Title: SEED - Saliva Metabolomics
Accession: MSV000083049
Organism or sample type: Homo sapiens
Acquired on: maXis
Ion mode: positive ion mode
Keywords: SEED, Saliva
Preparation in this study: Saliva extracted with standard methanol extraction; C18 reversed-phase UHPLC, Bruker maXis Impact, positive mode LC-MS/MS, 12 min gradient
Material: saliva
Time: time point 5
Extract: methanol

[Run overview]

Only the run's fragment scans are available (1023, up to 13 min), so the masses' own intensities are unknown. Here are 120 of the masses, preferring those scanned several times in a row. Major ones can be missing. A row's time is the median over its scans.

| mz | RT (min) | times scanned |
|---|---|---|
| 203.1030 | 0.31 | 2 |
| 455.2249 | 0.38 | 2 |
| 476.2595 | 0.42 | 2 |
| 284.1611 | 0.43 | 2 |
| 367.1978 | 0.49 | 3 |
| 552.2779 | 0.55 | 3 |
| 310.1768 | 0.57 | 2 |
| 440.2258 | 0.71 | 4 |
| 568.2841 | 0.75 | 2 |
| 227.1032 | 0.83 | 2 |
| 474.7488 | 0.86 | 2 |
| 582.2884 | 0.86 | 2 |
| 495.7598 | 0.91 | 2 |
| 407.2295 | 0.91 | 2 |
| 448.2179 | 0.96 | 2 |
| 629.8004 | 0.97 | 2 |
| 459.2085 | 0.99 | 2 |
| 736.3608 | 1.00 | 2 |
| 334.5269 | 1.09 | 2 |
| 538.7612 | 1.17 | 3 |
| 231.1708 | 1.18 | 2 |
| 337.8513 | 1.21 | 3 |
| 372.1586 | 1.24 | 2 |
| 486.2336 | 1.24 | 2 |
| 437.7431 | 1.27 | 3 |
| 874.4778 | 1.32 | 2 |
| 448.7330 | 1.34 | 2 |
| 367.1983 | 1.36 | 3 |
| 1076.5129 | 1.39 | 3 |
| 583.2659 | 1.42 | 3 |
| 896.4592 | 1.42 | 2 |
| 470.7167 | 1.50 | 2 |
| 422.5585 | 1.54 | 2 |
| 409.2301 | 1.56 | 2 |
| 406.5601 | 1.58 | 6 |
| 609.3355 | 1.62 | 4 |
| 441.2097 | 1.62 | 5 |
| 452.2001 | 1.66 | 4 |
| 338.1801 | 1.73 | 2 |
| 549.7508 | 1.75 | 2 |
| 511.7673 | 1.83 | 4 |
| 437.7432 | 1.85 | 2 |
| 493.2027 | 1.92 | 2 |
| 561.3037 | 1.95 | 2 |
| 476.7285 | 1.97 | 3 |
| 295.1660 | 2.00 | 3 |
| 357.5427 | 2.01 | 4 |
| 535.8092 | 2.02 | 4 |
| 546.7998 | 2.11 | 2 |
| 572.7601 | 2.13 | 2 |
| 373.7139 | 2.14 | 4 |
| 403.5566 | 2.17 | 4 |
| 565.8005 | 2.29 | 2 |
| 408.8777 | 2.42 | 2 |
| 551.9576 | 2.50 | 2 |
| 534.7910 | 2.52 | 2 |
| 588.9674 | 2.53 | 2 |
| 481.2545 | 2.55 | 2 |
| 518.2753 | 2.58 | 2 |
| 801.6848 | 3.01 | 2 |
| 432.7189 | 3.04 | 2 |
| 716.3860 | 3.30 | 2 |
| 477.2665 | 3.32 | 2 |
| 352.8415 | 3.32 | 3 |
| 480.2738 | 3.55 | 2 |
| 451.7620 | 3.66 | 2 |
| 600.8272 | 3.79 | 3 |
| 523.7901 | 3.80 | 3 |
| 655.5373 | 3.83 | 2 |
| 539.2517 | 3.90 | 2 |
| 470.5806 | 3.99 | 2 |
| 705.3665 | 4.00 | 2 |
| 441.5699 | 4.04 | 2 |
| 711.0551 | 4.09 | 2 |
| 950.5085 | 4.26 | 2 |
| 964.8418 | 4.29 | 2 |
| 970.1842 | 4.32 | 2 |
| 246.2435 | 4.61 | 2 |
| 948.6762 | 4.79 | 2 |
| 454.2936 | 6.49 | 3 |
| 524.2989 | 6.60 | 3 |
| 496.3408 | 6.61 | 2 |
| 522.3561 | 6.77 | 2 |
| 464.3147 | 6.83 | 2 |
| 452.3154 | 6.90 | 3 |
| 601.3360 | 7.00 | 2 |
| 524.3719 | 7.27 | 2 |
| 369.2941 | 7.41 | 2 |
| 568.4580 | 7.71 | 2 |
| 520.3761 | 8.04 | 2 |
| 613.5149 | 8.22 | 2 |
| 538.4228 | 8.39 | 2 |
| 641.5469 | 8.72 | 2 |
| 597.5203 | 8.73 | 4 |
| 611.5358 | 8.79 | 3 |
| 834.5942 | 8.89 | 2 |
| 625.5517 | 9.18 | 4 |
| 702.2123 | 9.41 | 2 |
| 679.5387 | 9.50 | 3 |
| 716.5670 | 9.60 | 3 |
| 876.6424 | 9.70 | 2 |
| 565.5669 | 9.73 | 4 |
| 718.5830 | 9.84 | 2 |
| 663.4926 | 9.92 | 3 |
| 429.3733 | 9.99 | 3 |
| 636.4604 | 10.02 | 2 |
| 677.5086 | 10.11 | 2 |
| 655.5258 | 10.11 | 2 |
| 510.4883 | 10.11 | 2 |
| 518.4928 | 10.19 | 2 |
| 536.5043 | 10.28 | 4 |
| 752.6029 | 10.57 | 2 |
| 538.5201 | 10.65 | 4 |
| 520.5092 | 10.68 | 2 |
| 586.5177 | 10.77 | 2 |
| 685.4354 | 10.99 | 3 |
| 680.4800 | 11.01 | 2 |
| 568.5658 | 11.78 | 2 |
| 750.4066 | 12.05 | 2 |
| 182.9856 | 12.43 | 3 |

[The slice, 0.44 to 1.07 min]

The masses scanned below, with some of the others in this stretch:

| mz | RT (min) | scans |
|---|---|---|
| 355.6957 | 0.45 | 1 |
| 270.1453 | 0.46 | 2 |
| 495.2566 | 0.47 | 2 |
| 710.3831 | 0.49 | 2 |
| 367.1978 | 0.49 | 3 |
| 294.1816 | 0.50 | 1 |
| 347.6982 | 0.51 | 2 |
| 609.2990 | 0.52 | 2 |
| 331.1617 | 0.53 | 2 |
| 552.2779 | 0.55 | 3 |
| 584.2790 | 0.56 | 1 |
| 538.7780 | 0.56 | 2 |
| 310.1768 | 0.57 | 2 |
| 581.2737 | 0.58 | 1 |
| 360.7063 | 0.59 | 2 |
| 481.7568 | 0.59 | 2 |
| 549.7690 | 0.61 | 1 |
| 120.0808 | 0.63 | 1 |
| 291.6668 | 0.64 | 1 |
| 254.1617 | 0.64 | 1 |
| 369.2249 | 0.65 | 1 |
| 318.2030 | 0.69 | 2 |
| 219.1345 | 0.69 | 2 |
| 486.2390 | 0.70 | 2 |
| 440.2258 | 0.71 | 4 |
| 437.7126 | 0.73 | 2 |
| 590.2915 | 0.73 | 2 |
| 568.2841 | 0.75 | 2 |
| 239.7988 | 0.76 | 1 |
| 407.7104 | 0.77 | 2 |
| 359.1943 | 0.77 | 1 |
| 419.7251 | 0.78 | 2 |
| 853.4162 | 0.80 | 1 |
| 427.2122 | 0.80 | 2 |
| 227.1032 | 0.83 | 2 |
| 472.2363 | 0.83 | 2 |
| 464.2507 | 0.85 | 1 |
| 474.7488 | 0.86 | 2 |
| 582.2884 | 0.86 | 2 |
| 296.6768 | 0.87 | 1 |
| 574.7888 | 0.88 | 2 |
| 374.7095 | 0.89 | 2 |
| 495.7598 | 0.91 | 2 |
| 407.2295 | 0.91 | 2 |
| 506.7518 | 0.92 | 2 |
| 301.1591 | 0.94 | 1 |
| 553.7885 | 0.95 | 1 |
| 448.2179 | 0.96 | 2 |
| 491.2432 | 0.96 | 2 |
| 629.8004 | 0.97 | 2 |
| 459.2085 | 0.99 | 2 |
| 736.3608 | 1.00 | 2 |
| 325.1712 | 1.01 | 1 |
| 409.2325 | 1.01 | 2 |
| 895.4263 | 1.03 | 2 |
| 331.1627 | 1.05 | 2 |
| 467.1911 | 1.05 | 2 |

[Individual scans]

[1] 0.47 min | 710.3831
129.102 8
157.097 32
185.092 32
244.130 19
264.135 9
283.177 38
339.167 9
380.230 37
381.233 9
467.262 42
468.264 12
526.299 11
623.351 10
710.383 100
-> Ion C31H52N9O10+, likely [M+H]+ of C31H51N9O10; structure open.
Annotated peaks: 129.102 C6H13N2O+ | 157.097 C7H13N2O2+ | 185.092 C8H13N2O3+ | 264.135 C13H18N3O3+ | 283.177 C13H23N4O3+ | 526.299 C23H40N7O7+ | 623.351 C28H47N8O8+ (C3H5NO2 lost) | 710.383 C31H52N9O10+ precursor
Candidates for C31H51N9O10 [M+H]+, with the chance of each: NCCCCC(NC(=O)CNC(=O)C1CCCN1C(=O)C1CCCN1C(=O)C(N)CO)C(=O)N1CCCC1C(=O)NC(CCC(N)=O)C(=O)O (in silico): 0.19 | something else: 0.81

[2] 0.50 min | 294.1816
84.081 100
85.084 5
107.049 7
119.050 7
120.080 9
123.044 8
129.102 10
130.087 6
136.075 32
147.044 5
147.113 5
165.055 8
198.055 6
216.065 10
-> Tentatively Lysylphenylalanine, NCCCCC(N)C(=O)NC(Cc1ccccc1)C(=O)O or a related isomer (C15H23N3O3, [M+H]+).
Annotated peaks: 84.081 C5H10N+ | 107.049 C7H7O+ | 119.050 C8H7O+ | 120.080 C8H10N+ | 123.044 C7H7O2+ | 129.102 C6H13N2O+ | 130.087 C6H12NO2+ | 136.075 C8H10NO+ | 147.044 C9H7O2+ | 147.113 C6H15N2O2+ | 165.055 C9H9O3+

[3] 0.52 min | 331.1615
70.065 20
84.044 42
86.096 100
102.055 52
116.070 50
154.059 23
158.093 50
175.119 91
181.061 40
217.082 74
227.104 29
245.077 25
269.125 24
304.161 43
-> Ion C13H23N4O6+, likely [M+H]+ of C13H22N4O6; structure open. This scan alone may not settle the call.
Annotated peaks: 70.065 C4H8N+ | 84.044 C4H6NO+ | 86.096 C5H12N+ | 102.055 C4H8NO2+ | 116.070 C5H10NO2+ | 158.093 C6H12N3O2+ | 175.119 C6H15N4O2+ | 181.061 C8H9N2O3+ | 217.082 C8H13N2O5+ | 227.104 C10H15N2O4+ | 245.077 C9H13N2O6+ (C4H10N2 lost) | 269.125 C11H17N4O4+ (C2H6O2 lost)
Candidates for C13H22N4O6 [M+H]+, with the chance of each: Ser-Gln-Pro, NC(=O)CCC(NC(=O)C(N)CO)C(=O)N1CCCC1C(=O)O: 0.46 | something else: 0.54

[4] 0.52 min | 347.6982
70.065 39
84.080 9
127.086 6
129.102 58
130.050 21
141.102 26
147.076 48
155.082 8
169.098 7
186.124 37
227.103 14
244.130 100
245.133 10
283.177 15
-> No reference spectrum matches. Formula: undetermined. Fragments with one fitting formula: 147.076 C5H11N2O3+, 141.102 C7H13N2O+, 130.050 C5H8NO3+, 129.102 C6H13N2O+, 84.080 C5H10N+, 70.065 C4H8N+. Often a marker: 70.065 (proline immonium); isomers are possible.

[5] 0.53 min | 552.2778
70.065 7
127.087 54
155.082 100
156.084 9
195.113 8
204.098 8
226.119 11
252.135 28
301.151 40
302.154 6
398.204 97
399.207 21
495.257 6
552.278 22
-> Ion C24H38N7O8+, likely [M+H]+ of C24H37N7O8; structure open.
Annotated peaks: 70.065 C4H8N+ | 127.087 C6H11N2O+ | 155.082 C7H11N2O2+ | 195.113 C10H15N2O2+ | 204.098 C7H14N3O4+ | 226.119 C10H16N3O3+ | 252.135 C12H18N3O3+ | 301.151 C12H21N4O5+ | 398.204 C17H28N5O6+ | 495.257 C22H35N6O7+ (C2H3NO lost) | 552.278 C24H38N7O8+ precursor
Candidates for C24H37N7O8 [M+H]+, with the chance of each: NCC(=O)N1CCCC1C(=O)N1CCCC1C(=O)N1CCCC1C(=O)NC(CCC(N)=O)C(=O)NCC(=O)O (in silico): 0.22 | something else: 0.78

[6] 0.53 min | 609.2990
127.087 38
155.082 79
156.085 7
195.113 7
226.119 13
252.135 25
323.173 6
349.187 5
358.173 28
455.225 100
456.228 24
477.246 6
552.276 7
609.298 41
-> Ion C26H41N8O9+, likely [M+H]+ of C26H40N8O9; structure open.
Annotated peaks: 127.087 C6H11N2O+ | 155.082 C7H11N2O2+ | 195.113 C10H15N2O2+ | 226.119 C10H16N3O3+ | 252.135 C12H18N3O3+ | 358.173 C14H24N5O6+ | 455.225 C19H31N6O7+ | 477.246 C22H33N6O6+ | 552.276 C24H38N7O8+ (C2H3NO lost) | 609.298 C26H41N8O9+ precursor
Candidates for C26H40N8O9 [M+H]+, with the chance of each: NCC(=O)N1CCCC1C(=O)N1CCCC1C(=O)N1CCCC1C(=O)NC(CCC(N)=O)C(=O)NCC(=O)NCC(=O)O (in silico): 0.20 | something else: 0.80

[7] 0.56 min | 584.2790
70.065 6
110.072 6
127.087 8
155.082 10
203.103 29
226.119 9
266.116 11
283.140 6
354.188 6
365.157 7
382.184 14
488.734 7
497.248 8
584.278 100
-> Best ion formula, uncertain: C23H38N9O9+.
Annotated peaks: 70.065 C4H8N+ | 110.072 C5H8N3+ | 127.087 C6H11N2O+ | 155.082 C7H11N2O2+ | 226.119 C10H16N3O3+ | 266.116 C13H12N7+ | 497.248 C20H33N8O7+ (C3H5NO2 lost) | 584.278 C23H38N9O9+ precursor
Candidates for C23H37N9O9 [M+H]+, with the chance of each: N=C(N)NCCCC(NC(=O)CNC(=O)CNC(=O)C1CCC(=O)N1)C(=O)N1CCCC1C(=O)NC(CO)C(=O)O (in silico): 0.12 | something else: 0.88

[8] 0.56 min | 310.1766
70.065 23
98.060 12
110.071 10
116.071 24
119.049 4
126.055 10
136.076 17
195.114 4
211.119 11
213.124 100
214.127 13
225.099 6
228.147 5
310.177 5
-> Tentatively Pro-Pro-Pro, O=C(O)C1CCCN1C(=O)C1CCCN1C(=O)C1CCCN1 or a related isomer (C15H23N3O4, [M+H]+). This scan alone may not settle the call.
Annotated peaks: 70.065 C4H8N+ | 98.060 C5H8NO+ | 110.071 C5H8N3+ | 116.071 C5H10NO2+ | 119.049 C8H7O+ | 126.055 C6H8NO2+ | 136.076 C8H10NO+ | 195.114 C10H15N2O2+ | 213.124 C10H17N2O3+ (C5H7NO lost) | 310.177 C15H24N3O4+ precursor

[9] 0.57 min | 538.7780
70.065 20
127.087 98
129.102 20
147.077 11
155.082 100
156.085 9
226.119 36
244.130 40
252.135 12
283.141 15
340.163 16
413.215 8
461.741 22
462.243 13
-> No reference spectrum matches. Formula: undetermined. Fragments with one fitting formula: 155.082 C7H11N2O2+, 147.077 C5H11N2O3+, 129.102 C6H13N2O+, 127.087 C6H11N2O+, 70.065 C4H8N+. Often a marker: 70.065 (proline immonium); isomers are possible.

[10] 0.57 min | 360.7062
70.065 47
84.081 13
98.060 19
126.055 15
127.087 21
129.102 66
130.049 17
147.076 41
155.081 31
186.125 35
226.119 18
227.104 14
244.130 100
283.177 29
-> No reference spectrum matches. Formula: undetermined. Fragments with one fitting formula: 147.076 C5H11N2O3+, 130.049 C5H8NO3+, 129.102 C6H13N2O+, 127.087 C6H11N2O+, 98.060 C5H8NO+, 84.081 C5H10N+, 70.065 C4H8N+. Often a marker: 70.065 (proline immonium); isomers are possible.

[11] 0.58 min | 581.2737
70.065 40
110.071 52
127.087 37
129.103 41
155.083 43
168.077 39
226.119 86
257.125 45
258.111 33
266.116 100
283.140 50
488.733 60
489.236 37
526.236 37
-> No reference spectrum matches. Formula: undetermined. Fragments with one fitting formula: 168.077 C7H10N3O2+, 129.103 C6H13N2O+, 127.087 C6H11N2O+, 110.071 C5H8N3+, 70.065 C4H8N+. Often a marker: 110.071 (histidine immonium), 70.065 (proline immonium); isomers are possible.

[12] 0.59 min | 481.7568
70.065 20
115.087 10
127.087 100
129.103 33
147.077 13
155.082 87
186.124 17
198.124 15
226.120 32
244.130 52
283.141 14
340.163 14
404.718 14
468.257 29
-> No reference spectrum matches. Formula: undetermined. Fragments with one fitting formula: 155.082 C7H11N2O2+, 147.077 C5H11N2O3+, 129.103 C6H13N2O+, 127.087 C6H11N2O+, 115.087 C5H11N2O+, 70.065 C4H8N+. Often a marker: 70.065 (proline immonium); isomers are possible.

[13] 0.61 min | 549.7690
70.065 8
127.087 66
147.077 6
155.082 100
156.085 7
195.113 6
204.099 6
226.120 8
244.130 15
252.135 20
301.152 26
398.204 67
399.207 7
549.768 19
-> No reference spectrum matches. Formula: undetermined. Fragments with one fitting formula: 155.082 C7H11N2O2+, 127.087 C6H11N2O+, 70.065 C4H8N+.

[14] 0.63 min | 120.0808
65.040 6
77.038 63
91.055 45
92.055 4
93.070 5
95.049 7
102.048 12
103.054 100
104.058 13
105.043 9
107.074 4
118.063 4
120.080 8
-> The ion is C8H10N+.
Annotated peaks: 65.040 C5H5+ (C3H5N lost) | 77.038 C6H5+ (C2H5N lost) | 91.055 C7H7+ (CH3N lost) | 93.070 C7H9+ (HCN lost) | 103.054 C8H7+ (NH3 lost) | 120.080 C8H10N+ precursor

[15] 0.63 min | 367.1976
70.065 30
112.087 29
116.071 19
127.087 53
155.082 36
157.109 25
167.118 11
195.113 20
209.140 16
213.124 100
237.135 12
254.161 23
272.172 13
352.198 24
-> [M+H]+ of C17H26N4O5; probably NCC(=O)N1CCCC1C(=O)N1CCCC1C(=O)N1CCCC1C(=O)O or a near isomer.
Annotated peaks: 70.065 C4H8N+ | 112.087 C5H10N3+ | 116.071 C5H10NO2+ | 127.087 C6H11N2O+ | 155.082 C7H11N2O2+ | 157.109 C6H13N4O+ | 167.118 C9H15N2O+ | 195.113 C10H15N2O2+ | 209.140 C10H17N4O+ | 213.124 C10H17N2O3+ | 237.135 C11H17N4O2+

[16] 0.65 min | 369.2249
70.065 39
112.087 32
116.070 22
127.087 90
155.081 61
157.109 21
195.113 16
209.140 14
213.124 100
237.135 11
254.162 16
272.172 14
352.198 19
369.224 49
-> [M+H]+ of C16H28N6O4; probably H-arg-pro-pro-oh sulfate salt, NC(N)=NCCCC(N)C(=O)N1CCCC1C(=O)N1CCCC1C(=O)O or a near isomer.
Annotated peaks: 70.065 C4H8N+ | 112.087 C5H10N3+ | 116.070 C5H10NO2+ | 127.087 C6H11N2O+ | 155.081 C7H11N2O2+ | 157.109 C6H13N4O+ | 195.113 C10H15N2O2+ | 209.140 C10H17N4O+ | 213.124 C10H17N2O3+ | 237.135 C11H17N4O2+ | 254.162 C11H20N5O2+ | 272.172 C11H22N5O3+ (C5H7NO lost) | 352.198 C16H26N5O4+ (NH3 lost) | 369.224 C16H29N6O4+ precursor

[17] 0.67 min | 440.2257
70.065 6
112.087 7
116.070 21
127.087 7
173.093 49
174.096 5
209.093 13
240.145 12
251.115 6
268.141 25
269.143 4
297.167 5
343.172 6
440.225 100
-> Ion C18H30N7O6+, likely [M+H]+ of C18H29N7O6; structure open.
Annotated peaks: 70.065 C4H8N+ | 112.087 C5H10N3+ | 116.070 C5H10NO2+ | 127.087 C6H11N2O+ | 173.093 C7H13N2O3+ | 209.093 C10H13N2O3+ | 251.115 C11H15N4O3+ | 268.141 C11H18N5O3+ | 297.167 C12H21N6O3+ | 343.172 C13H23N6O5+ (C5H7NO lost) | 440.225 C18H30N7O6+ precursor
Candidates for C18H29N7O6 [M+H]+, with the chance of each: N=C(N)NCCCC(NC(=O)C1CCC(=O)N1)C(=O)NCC(=O)N1CCCC1C(=O)O (in silico): 0.21 | something else: 0.79

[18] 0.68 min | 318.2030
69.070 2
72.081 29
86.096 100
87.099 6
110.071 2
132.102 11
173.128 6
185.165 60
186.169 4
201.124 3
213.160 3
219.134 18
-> Ion C14H28N3O5+, likely [M+H]+ of C14H27N3O5; structure open. Class: Polypeptides.
Annotated peaks: 72.081 C4H10N+ | 86.096 C5H12N+ | 132.102 C6H14NO2+ | 173.128 C8H17N2O2+ | 185.165 C10H21N2O+ | 219.134 C9H19N2O4+ (C5H9NO lost)
Candidates for C14H27N3O5 [M+H]+, with the chance of each: Val-Ile-Ser, CCC(C)C(NC(=O)C(N)C(C)C)C(=O)NC(CO)C(=O)O: 0.13 | Val-Leu-Ser, CC(C)CC(NC(=O)C(N)C(C)C)C(=O)NC(CO)C(=O)O: 0.06 | Ile-Val-Ser, CCC(C)C(N)C(=O)NC(C(=O)NC(CO)C(=O)O)C(C)C: 0.06 | Leu-Val-Ser, CC(C)CC(N)C(=O)NC(C(=O)NC(CO)C(=O)O)C(C)C: 0.03 | something else: 0.72

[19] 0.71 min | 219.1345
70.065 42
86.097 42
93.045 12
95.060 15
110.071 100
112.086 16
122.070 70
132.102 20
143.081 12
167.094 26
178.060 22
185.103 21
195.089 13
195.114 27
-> The ion is C9H19N2O4+. This scan alone may not settle the call.

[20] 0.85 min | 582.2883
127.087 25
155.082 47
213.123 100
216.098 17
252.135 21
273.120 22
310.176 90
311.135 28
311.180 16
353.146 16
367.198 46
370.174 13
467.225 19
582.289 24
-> Ion C25H40N7O9+, likely [M+H]+ of C25H39N7O9; structure open.
Annotated peaks: 127.087 C6H11N2O+ | 155.082 C7H11N2O2+ | 213.123 C10H17N2O3+ | 216.098 C8H14N3O4+ | 252.135 C12H18N3O3+ | 273.120 C10H17N4O5+ | 310.176 C15H24N3O4+ | 353.146 C15H21N4O6+ | 467.225 C20H31N6O7+
Candidates for C25H39N7O9 [M+H]+, with the chance of each: NC(=O)CCC(NC(=O)C(N)CO)C(=O)NCC(=O)N1CCCC1C(=O)N1CCCC1C(=O)N1CCCC1C(=O)O (in silico): 0.22 | something else: 0.78

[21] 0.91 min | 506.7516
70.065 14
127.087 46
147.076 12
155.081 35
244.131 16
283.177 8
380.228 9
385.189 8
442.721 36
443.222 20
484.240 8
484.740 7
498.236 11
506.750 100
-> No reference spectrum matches. Formula: undetermined. Fragments with one fitting formula: 155.081 C7H11N2O2+, 147.076 C5H11N2O3+, 127.087 C6H11N2O+, 70.065 C4H8N+. Often a marker: 70.065 (proline immonium); isomers are possible.

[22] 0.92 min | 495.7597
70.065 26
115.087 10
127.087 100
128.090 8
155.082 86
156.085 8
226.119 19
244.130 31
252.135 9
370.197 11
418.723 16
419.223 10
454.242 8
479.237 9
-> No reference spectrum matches. Formula: undetermined. Fragments with one fitting formula: 155.082 C7H11N2O2+, 127.087 C6H11N2O+, 115.087 C5H11N2O+, 70.065 C4H8N+. Often a marker: 70.065 (proline immonium); isomers are possible.

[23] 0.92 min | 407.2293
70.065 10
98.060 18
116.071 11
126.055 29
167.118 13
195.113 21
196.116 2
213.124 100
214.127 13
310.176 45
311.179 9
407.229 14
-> Ion C20H31N4O5+, likely [M+H]+ of C20H30N4O5; structure open.
Annotated peaks: 70.065 C4H8N+ | 98.060 C5H8NO+ | 116.071 C5H10NO2+ | 126.055 C6H8NO2+ | 167.118 C9H15N2O+ | 195.113 C10H15N2O2+ | 213.124 C10H17N2O3+ | 310.176 C15H24N3O4+ (C5H7NO lost) | 407.229 C20H31N4O5+ precursor
Candidates for C20H30N4O5 [M+H]+, with the chance of each: O=C(O)C1CCCN1C(=O)C1CCCN1C(=O)C1CCCN1C(=O)C1CCCN1 (in silico): 0.22 | O=C(OC(=O)C1CCCN1C(=O)C1CCCN1)C1CCCN1C(=O)C1CCCN1: 0.04 | something else: 0.74

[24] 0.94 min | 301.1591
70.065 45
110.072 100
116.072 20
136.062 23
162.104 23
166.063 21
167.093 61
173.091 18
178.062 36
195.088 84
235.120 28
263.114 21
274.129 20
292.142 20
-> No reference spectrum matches. Formula: undetermined. Fragments with one fitting formula: 70.065 C4H8N+. Often a marker: 70.065 (proline immonium); isomers are possible.

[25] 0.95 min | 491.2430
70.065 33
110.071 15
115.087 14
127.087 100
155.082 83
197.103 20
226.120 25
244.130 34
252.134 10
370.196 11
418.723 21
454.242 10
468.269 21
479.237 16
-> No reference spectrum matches. Formula: undetermined. Fragments with one fitting formula: 155.082 C7H11N2O2+, 127.087 C6H11N2O+, 115.087 C5H11N2O+, 110.071 C5H8N3+, 70.065 C4H8N+. Often a marker: 110.071 (histidine immonium), 70.065 (proline immonium); isomers are possible.

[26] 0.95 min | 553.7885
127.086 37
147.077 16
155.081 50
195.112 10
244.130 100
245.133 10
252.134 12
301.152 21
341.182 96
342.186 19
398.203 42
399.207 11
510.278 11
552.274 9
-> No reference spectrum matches. Formula: undetermined. Fragments with one fitting formula: 147.077 C5H11N2O3+.

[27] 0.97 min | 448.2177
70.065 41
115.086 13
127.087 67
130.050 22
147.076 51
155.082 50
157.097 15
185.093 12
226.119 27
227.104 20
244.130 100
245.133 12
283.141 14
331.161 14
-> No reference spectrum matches. Formula: undetermined. Fragments with one fitting formula: 155.082 C7H11N2O2+, 147.076 C5H11N2O3+, 130.050 C5H8NO3+, 127.087 C6H11N2O+, 115.086 C5H11N2O+, 70.065 C4H8N+. Often a marker: 70.065 (proline immonium); isomers are possible.

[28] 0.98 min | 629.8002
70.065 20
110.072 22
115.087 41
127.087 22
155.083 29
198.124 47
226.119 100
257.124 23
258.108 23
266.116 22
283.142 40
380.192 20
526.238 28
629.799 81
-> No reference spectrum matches. Formula: undetermined. Fragments with one fitting formula: 127.087 C6H11N2O+, 115.087 C5H11N2O+, 70.065 C4H8N+. Often a marker: 70.065 (proline immonium); isomers are possible.

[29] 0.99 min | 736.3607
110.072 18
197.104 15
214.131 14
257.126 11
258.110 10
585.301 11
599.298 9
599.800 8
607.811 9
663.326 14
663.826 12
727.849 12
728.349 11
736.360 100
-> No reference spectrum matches. Formula: undetermined. Fragments with one fitting formula: 110.072 C5H8N3+. Often a marker: 110.072 (histidine immonium); isomers are possible.

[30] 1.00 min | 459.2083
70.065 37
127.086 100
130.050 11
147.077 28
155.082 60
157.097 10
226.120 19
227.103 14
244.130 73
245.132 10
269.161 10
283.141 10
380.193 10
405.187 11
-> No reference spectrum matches. Formula: undetermined. Fragments with one fitting formula: 157.097 C7H13N2O2+, 155.082 C7H11N2O2+, 147.077 C5H11N2O3+, 130.050 C5H8NO3+, 70.065 C4H8N+. Often a marker: 70.065 (proline immonium); isomers are possible.

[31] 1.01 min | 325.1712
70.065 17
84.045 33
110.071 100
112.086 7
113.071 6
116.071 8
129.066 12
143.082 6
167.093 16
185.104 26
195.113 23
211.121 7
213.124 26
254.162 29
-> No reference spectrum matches. Formula: undetermined. Fragments with one fitting formula: 143.082 C6H11N2O2+, 129.066 C5H9N2O2+, 116.071 C5H10NO2+, 113.071 C5H9N2O+, 112.086 C5H10N3+, 110.071 C5H8N3+, 84.045 C4H6NO+, 70.065 C4H8N+. Often a marker: 110.071 (histidine immonium), 84.045 (glutamate or glutamine fragment), 70.065 (proline immonium); isomers are possible.

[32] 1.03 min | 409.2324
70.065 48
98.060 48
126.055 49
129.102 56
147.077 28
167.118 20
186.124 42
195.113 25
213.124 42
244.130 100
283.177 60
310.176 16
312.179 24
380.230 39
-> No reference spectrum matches. Formula: undetermined. Fragments with one fitting formula: 167.118 C9H15N2O+, 147.077 C5H11N2O3+, 129.102 C6H13N2O+, 126.055 C6H8NO2+, 98.060 C5H8NO+, 70.065 C4H8N+. Often a marker: 70.065 (proline immonium); isomers are possible.

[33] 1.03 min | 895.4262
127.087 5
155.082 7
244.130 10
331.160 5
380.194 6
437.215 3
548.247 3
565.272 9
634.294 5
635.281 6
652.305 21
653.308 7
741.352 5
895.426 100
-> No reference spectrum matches. Formula: undetermined. Fragments with one fitting formula: 155.082 C7H11N2O2+, 127.087 C6H11N2O+.

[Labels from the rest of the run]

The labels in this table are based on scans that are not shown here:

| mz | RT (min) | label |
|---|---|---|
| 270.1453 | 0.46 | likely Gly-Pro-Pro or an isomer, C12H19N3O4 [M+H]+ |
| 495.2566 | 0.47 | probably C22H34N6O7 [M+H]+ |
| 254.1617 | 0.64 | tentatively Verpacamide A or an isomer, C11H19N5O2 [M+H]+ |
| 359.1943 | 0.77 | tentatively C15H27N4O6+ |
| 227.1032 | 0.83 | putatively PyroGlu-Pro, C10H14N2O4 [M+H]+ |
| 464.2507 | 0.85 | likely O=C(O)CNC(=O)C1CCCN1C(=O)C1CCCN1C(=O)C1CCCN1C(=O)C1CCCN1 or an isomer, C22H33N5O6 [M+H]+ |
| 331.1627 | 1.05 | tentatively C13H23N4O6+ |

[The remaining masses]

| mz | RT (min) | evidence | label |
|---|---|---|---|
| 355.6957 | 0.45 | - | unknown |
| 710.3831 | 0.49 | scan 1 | probably C31H51N9O10 [M+H]+ |
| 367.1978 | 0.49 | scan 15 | likely NCC(=O)N1CCCC1C(=O)N1CCCC1C(=O)N1CCCC1C(=O)O or an isomer, C17H26N4O5 [M+H]+ |
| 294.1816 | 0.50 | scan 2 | tentatively Lysylphenylalanine or an isomer, C15H23N3O3 [M+H]+ |
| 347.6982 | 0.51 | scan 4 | unknown |
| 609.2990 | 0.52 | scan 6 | probably C26H40N8O9 [M+H]+ |
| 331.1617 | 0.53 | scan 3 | probably C13H22N4O6 [M+H]+ |
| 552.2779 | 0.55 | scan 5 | probably C24H37N7O8 [M+H]+ |
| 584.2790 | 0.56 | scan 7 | tentatively C23H38N9O9+ |
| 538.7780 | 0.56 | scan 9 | unknown |
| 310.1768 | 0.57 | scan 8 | tentatively Pro-Pro-Pro or an isomer, C15H23N3O4 [M+H]+ |
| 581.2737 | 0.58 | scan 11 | unknown |
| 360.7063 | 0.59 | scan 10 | unknown |
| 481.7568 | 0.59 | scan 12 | unknown |
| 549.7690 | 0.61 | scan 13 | unknown |
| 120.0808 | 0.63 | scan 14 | C8H10N+ |
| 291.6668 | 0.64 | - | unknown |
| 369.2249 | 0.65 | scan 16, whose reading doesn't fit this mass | unknown |
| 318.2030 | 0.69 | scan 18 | probably C14H27N3O5 [M+H]+ |
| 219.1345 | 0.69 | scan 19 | probably C9H19N2O4+ |
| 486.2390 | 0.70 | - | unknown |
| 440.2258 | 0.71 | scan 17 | probably C18H29N7O6 [M+H]+ |
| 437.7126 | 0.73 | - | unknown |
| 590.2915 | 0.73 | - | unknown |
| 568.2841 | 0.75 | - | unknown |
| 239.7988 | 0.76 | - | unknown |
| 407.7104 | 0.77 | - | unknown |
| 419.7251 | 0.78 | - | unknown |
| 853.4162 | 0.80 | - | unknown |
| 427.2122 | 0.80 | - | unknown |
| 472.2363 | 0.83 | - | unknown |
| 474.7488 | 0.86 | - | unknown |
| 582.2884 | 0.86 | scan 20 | probably C25H39N7O9 [M+H]+ |
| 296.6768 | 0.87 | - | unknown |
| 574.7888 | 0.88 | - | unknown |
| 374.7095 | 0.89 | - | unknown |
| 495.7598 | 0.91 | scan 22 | unknown |
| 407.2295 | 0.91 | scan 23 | probably C20H30N4O5 [M+H]+ |
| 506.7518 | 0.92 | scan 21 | unknown |
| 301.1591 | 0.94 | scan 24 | unknown |
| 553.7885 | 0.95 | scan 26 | unknown |
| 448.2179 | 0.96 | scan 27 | unknown |
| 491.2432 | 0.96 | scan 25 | unknown |
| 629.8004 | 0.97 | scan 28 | unknown |
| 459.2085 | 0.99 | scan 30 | unknown |
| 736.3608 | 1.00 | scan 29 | unknown |
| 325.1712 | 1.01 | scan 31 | unknown |
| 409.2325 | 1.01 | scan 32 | unknown |
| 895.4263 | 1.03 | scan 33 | unknown |
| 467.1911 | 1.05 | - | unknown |